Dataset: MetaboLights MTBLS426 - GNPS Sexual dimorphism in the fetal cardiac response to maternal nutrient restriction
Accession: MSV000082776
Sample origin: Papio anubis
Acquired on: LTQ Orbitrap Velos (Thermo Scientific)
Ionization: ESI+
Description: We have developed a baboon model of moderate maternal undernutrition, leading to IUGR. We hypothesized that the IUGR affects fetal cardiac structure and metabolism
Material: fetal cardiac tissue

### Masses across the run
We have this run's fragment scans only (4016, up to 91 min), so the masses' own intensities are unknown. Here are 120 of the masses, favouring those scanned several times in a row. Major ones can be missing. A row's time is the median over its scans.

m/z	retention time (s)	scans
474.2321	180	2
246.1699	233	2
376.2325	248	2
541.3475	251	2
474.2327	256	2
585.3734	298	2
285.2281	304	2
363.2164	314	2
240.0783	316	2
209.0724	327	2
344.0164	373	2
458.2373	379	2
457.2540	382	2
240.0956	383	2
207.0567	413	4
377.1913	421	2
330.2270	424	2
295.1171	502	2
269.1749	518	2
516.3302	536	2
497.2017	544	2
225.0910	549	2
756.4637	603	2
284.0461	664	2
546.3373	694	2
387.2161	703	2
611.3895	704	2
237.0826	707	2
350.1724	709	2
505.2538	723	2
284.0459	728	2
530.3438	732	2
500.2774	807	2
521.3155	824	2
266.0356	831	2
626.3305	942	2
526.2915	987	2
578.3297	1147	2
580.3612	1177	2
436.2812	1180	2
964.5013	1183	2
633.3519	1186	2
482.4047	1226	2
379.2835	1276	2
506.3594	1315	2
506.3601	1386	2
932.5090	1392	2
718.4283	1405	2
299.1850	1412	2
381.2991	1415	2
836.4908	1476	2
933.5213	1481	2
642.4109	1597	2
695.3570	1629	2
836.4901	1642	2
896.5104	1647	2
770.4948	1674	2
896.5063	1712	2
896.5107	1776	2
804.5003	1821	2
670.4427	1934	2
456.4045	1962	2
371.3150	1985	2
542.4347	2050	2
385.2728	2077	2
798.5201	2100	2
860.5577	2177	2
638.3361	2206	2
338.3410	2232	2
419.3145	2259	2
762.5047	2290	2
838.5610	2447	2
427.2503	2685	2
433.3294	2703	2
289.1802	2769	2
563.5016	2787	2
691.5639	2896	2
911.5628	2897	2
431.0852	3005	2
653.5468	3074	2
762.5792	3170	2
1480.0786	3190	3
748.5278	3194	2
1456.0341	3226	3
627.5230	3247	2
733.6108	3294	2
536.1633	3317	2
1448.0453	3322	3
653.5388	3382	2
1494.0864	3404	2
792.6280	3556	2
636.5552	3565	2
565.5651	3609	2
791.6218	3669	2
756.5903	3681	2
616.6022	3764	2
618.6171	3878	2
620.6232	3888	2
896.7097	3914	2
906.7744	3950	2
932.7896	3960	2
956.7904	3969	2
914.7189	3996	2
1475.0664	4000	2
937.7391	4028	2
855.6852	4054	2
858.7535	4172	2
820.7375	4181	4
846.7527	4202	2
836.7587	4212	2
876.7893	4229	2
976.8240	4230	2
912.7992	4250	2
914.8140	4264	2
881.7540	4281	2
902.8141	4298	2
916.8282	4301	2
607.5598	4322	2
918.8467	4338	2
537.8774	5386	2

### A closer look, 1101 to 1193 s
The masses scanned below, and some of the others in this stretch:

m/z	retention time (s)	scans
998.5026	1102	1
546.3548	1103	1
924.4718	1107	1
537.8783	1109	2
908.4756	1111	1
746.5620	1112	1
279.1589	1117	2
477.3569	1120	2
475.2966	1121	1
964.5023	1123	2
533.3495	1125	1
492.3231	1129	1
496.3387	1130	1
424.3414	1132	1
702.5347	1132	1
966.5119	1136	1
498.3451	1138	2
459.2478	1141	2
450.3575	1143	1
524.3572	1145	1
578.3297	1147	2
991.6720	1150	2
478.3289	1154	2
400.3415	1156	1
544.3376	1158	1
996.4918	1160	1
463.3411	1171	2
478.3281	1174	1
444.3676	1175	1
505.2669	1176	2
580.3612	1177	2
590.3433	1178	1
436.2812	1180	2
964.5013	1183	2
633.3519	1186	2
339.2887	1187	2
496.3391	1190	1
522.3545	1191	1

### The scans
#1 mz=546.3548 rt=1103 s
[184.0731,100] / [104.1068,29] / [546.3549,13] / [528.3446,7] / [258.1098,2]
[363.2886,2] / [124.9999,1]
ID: Fragments are those of a lysophosphatidylcholine. Mass fits LPC 20:3, C28H52NO7P, as [M+H]+.
Peaks: 546.3549 C28H53NO7P+ precursor; 528.3446 C28H51NO6P+ (H2O lost); 184.0731 C5H15NO4P+; 104.1068 C5H14NO+

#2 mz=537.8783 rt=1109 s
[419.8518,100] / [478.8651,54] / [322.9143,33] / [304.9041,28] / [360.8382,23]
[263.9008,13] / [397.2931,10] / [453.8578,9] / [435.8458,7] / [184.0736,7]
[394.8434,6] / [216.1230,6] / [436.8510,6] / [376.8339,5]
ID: Likely inorganic or metal-containing ion. Confidence 0.80.

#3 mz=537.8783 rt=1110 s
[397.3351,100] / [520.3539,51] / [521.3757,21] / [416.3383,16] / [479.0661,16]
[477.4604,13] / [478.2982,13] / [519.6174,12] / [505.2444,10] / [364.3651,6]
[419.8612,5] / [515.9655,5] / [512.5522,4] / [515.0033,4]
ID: Likely inorganic or metal-containing ion. This scan alone may not settle the call. Confidence 0.78.

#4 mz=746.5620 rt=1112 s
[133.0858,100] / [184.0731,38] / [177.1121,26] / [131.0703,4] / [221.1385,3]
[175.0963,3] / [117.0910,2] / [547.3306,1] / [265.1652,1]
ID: Tentative formulas, best first: C41H82NO6P2+, score 0.16.

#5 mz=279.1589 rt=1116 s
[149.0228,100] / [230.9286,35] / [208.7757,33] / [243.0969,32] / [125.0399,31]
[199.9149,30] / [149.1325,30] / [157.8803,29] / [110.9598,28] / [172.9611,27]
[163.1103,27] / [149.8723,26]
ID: C16H23O4+; most likely C16H22O4 as [M+H]+. No structure assigned.

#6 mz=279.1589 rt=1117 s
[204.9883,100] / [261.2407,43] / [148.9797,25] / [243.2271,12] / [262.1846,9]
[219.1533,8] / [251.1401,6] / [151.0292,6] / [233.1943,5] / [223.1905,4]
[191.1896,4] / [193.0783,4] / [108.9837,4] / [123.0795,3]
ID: Best ion formula, uncertain: C16H23O4+. This scan alone may not settle the call. Much of the strong signal is not assigned to this ion.

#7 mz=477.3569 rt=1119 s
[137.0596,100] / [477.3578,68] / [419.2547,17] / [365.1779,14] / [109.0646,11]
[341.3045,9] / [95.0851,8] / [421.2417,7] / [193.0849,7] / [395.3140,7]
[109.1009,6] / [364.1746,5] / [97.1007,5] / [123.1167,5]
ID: Tentative formulas, best first: C29H49O5+, score 0.65. If C29H49O5+: fragments: 395.3140 C24H43O4+, 341.3045 C21H41O3+, 193.0849 C11H13O3+, 137.0596 C8H9O2+, 123.1167 C9H15+, 109.1009 C8H13+, 109.0646 C7H9O+, 97.1007 C7H13+, 95.0851 C7H11+.

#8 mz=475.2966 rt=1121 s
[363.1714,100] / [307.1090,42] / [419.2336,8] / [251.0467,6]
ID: C28H44O4P+; most likely C28H43O4P as [M+H]+. No structure assigned. Confidence 0.99. Likely class: Organic phosphoric acids and derivatives.
Peaks: 419.2336 C24H36O4P+ (C4H8 lost); 363.1714 C20H28O4P+; 307.1090 C16H20O4P+; 251.0467 C12H12O4P+
Possible structures for C28H43O4P [M+H]+ (probability): bis(2,4-ditert-butylphenyl) hydrogen phosphate, CC(C)(C)c1ccc(OP(=O)(O)Oc2ccc(C(C)(C)C)cc2C(C)(C)C)c(C(C)(C)C)c1 (36%); none of these (64%)

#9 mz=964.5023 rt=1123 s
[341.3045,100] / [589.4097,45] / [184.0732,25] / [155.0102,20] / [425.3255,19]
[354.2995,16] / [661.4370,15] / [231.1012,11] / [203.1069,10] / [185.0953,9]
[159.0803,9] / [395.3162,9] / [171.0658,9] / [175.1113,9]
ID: Unknown.

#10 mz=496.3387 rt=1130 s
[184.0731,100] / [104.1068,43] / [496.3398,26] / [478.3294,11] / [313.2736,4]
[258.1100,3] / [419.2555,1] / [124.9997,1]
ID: lysophosphatidylcholine; LPC 16:0; C24H50NO7P; [M+H]+.
Peaks: 496.3398 C24H51NO7P+ precursor; 478.3294 C24H49NO6P+ (H2O lost); 184.0731 C5H15NO4P+; 104.1068 C5H14NO+

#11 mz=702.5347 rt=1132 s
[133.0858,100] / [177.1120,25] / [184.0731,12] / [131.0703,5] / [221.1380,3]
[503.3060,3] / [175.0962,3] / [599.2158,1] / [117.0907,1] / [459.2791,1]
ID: C35H76NO12+; most likely C35H72O12 as [M+NH4]+. No structure assigned. Confidence 0.96. Likely class: Organooxygen compounds.
Peaks: 177.1120 C8H17O4+; 133.0858 C6H13O3+; 131.0703 C6H11O3+
Possible structures for C35H72O12 [M+NH4]+ (probability): CCCCCCCCCCCCCOCCOCCOCCOCCOCCOCCOCCOCCOCCOCCOCCO (23%); CC(C)CCCCCCCCCCOCCOCCOCCOCCOCCOCCOCCOCCOCCOCCOCCO (11%); none of these (66%)

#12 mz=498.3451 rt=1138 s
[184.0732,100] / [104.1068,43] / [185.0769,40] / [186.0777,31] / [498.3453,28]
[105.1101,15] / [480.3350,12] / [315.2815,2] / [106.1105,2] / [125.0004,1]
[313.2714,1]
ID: Best ion formula, uncertain: C24H51NO7P+. What was isolated is the M+2 isotope of that ion. Confidence 0.69.

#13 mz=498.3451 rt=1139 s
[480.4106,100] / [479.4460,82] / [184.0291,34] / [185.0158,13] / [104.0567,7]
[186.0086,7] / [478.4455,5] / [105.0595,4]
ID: Best ion formula, uncertain: C24H51NO7P+. What was isolated is the M+2 isotope of that ion.

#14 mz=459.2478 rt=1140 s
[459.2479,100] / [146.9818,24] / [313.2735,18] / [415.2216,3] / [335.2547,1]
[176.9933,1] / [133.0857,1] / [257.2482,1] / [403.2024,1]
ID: Tentatively C=COP(=O)(O)OCC(O)COC(=O)CCCCCCCCCCCCCCC or a related isomer (C21H41O7P, [M+Na]+). Confidence 0.51. Likely class: Glycerophospholipids.
Peaks: 459.2479 C21H41NaO7P+ precursor; 313.2735 C19H37O3+; 146.9818 C2H5NaO4P+
Possible structures for C21H41O7P [M+Na]+ (probability): C=COP(=O)(O)OCC(O)COC(=O)CCCCCCCCCCCCCCC (25%); CCCCCCCCCCCCCCCC(=O)OCC(O)COP1(=O)OCCO1 (in silico) (10%); none of these (65%)

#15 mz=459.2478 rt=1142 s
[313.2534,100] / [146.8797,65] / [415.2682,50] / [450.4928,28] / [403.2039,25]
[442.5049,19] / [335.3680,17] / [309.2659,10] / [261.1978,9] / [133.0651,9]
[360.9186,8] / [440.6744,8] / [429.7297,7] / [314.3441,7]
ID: Best ion formula, uncertain: C21H41NaO7P+. This scan alone may not settle the call.

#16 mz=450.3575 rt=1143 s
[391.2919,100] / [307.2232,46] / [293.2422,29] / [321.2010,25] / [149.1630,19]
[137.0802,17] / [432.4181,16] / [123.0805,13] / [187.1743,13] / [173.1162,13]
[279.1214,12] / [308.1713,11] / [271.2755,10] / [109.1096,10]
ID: Best ion formula, uncertain: C27H48NO4+. Much of the strong signal is not assigned to this ion.

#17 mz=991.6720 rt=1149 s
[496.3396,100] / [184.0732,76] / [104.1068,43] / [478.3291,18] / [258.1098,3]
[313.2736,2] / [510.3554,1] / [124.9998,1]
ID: The ion is C48H101N2O14P2+. Confidence 0.99. Likely class: Glycerophospholipids.
Peaks: 184.0732 C5H15NO4P+; 104.1068 C5H14NO+

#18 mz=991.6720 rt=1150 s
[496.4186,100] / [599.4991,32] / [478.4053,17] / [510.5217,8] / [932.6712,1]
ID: The ion is C48H101N2O14P2+. This scan alone may not settle the call. Confidence 0.97.
Peaks: 599.4991 C34H67N2O6+; 510.5217 C33H68NO2+; 478.4053 C33H52NO+

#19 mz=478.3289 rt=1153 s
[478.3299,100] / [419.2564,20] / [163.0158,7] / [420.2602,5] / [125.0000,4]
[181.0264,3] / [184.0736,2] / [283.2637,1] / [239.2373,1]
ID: The ion is C24H49NO6P+. Confidence 0.99. Likely class: Glycerophospholipids.
Peaks: 478.3299 C24H49NO6P+ precursor; 419.2564 C21H40O6P+ (C3H9N lost); 283.2637 C18H35O2+; 184.0736 C5H15NO4P+; 181.0264 C5H10O5P+; 163.0158 C5H8O4P+; 125.0000 C2H6O4P+

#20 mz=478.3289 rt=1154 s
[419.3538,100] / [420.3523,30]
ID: The ion is C24H49NO6P+. This scan alone may not settle the call.

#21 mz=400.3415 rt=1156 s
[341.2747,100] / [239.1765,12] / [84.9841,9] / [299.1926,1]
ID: The ion is C23H46NO4+. Much of the strong signal is not assigned to this ion.

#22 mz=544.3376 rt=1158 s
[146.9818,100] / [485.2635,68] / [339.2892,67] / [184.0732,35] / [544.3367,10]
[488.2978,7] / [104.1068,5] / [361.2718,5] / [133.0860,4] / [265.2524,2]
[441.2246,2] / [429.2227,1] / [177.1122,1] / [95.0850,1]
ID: C26H52NNaO7P+; most likely C26H52NO7P as [M+Na]+. No structure assigned. Confidence 0.99. Likely class: Glycerophospholipids.
Peaks: 544.3367 C26H52NNaO7P+ precursor; 485.2635 C23H43NaO7P+ (C3H9N lost); 339.2892 C21H39O3+; 146.9818 C2H5NaO4P+; 104.1068 C5H14NO+

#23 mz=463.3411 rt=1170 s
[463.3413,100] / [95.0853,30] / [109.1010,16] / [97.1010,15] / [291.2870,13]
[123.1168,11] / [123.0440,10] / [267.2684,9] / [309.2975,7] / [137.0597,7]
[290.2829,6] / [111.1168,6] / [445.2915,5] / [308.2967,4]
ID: Best ion formula, uncertain: C28H47O5+. Confidence 0.60.
Peaks: 463.3413 C28H47O5+ precursor; 267.2684 C18H35O+; 137.0597 C8H9O2+; 123.1168 C9H15+; 123.0440 C7H7O2+; 111.1168 C8H15+; 109.1010 C8H13+; 97.1010 C7H13+; 95.0853 C7H11+

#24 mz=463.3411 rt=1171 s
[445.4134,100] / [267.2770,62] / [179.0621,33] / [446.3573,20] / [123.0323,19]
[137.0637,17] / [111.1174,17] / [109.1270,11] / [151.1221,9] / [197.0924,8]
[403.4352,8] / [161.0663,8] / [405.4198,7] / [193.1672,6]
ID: Best ion formula, uncertain: C28H47O5+. Much of the strong signal is not assigned to this ion.

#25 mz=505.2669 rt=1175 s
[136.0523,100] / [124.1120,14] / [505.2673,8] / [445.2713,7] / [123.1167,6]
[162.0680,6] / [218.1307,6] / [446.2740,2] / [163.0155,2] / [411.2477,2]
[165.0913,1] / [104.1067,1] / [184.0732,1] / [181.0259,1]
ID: Small ions: 124.1120 C8H14N+, 123.1167 C9H15+. Tentative formulas, best first: C23H42N2O8P+, score 0.12.

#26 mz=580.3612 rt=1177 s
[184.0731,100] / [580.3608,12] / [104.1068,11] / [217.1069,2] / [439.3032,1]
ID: Best ion formula, uncertain: C28H55NO9P+. Confidence 0.83. Likely class: Glycerophospholipids.
Peaks: 580.3608 C28H55NO9P+ precursor; 184.0731 C5H15NO4P+; 104.1068 C5H14NO+

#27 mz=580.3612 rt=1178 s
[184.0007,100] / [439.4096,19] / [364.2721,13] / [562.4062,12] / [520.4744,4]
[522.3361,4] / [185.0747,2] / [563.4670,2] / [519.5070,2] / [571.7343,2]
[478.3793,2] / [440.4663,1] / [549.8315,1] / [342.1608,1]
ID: Best ion formula, uncertain: C28H55NO9P+. This scan alone may not settle the call. Confidence 0.81.
Peaks: 184.0007 C3H7NO6P+

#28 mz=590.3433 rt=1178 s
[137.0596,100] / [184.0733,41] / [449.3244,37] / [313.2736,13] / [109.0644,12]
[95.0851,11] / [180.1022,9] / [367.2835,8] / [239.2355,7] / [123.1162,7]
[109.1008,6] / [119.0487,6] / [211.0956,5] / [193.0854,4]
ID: The ion is C29H53NO9P+. Confidence 0.98. Likely class: Glycerophospholipids.
Peaks: 449.3244 C27H45O5+; 367.2835 C22H39O4+; 313.2736 C19H37O3+; 239.2355 C16H31O+; 211.0956 C11H15O4+; 193.0854 C11H13O3+; 184.0733 C5H15NO4P+; 180.1022 C10H14NO2+; 137.0596 C8H9O2+; 123.1162 C9H15+; 119.0487 C8H7O+; 109.1008 C8H13+; 109.0644 C7H9O+; 95.0851 C7H11+

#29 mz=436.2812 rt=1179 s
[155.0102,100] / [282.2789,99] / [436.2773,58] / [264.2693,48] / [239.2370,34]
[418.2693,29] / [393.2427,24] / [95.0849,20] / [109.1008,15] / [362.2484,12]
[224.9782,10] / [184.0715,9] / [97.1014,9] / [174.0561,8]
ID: Small ions: 109.1008 C8H13+, 97.1014 C7H13+, 95.0849 C7H11+. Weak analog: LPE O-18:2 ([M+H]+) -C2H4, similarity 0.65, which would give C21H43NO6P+.

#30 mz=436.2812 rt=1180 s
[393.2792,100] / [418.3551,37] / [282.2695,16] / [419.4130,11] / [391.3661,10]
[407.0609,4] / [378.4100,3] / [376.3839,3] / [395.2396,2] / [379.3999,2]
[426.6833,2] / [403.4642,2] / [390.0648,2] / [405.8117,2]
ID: The ion is C21H43NO6P+. This scan alone may not settle the call.

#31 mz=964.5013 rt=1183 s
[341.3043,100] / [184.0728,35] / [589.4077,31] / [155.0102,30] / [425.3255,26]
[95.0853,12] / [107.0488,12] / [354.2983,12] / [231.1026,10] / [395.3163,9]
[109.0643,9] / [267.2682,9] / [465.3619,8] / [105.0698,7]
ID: Small ions: 105.0698 C8H9+, 95.0853 C7H11+.

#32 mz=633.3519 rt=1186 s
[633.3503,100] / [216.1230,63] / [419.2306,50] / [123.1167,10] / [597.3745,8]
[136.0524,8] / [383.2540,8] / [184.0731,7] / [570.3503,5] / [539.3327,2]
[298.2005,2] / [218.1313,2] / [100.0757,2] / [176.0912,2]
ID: Neutral losses: HCl to 597.3745. Small ions: 123.1167 C9H15+.

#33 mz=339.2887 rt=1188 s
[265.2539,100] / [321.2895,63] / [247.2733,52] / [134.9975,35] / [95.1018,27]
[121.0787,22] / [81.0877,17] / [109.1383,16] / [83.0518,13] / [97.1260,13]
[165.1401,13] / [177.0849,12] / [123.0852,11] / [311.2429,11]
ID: Best ion formula, uncertain: C21H39O3+. Much of the strong signal is not assigned to this ion.

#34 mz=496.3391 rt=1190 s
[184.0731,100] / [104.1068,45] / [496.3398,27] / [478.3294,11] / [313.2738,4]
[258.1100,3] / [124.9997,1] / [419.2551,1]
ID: [M+H]+ of LPC 16:0, C24H50NO7P (rule-based lipid annotation).
Peaks: 496.3398 C24H51NO7P+ precursor; 478.3294 C24H49NO6P+ (H2O lost); 184.0731 C5H15NO4P+; 104.1068 C5H14NO+

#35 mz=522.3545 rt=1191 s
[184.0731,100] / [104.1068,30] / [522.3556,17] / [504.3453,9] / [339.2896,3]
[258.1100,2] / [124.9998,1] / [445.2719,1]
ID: Lipid: LPC 18:1 (C26H52NO7P, [M+H]+).
Peaks: 522.3556 C26H53NO7P+ precursor; 504.3453 C26H51NO6P+ (H2O lost); 184.0731 C5H15NO4P+; 104.1068 C5H14NO+

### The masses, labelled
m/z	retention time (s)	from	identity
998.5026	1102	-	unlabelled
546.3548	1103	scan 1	LPC 20:3, C28H52NO7P [M+H]+
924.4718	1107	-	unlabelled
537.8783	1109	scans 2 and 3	probably an inorganic or metal-containing ion
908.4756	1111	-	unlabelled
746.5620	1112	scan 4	unlabelled
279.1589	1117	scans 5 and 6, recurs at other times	probably C16H22O4 [M+H]+ (perhaps background, or a peak's tail)
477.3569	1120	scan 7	unlabelled
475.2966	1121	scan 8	probably C28H43O4P [M+H]+
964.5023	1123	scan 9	unlabelled
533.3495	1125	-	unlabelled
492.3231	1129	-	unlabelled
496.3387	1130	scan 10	LPC 16:0, C24H50NO7P [M+H]+
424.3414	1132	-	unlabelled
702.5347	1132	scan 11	probably C35H72O12 [M+NH4]+
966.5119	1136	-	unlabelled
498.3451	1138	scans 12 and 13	perhaps an isotope peak of C24H51NO7P+
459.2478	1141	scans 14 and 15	tentatively C=COP(=O)(O)OCC(O)COC(=O)CCCCCCCCCCCCCCC or an isomer, C21H41O7P [M+Na]+
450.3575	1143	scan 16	tentatively C27H48NO4+ (the spectrum may be mixed)
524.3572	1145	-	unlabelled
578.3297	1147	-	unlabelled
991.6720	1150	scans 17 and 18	C48H101N2O14P2+
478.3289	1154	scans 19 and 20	C24H49NO6P+
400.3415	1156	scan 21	probably C23H46NO4+ (the spectrum may be mixed)
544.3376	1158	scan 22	probably C26H52NO7P [M+Na]+
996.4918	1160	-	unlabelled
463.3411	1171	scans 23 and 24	tentatively C28H47O5+
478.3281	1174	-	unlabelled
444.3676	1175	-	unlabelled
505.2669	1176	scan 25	unlabelled
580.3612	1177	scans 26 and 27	tentatively C28H55NO9P+
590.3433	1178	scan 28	C29H53NO9P+
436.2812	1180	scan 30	probably C21H43NO6P+
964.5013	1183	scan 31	unlabelled
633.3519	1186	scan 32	unlabelled
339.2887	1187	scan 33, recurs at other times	tentatively C21H39O3+ (the spectrum may be mixed) (perhaps background, or a peak's tail)
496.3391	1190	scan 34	LPC 16:0, C24H50NO7P [M+H]+
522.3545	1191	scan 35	LPC 18:1, C26H52NO7P [M+H]+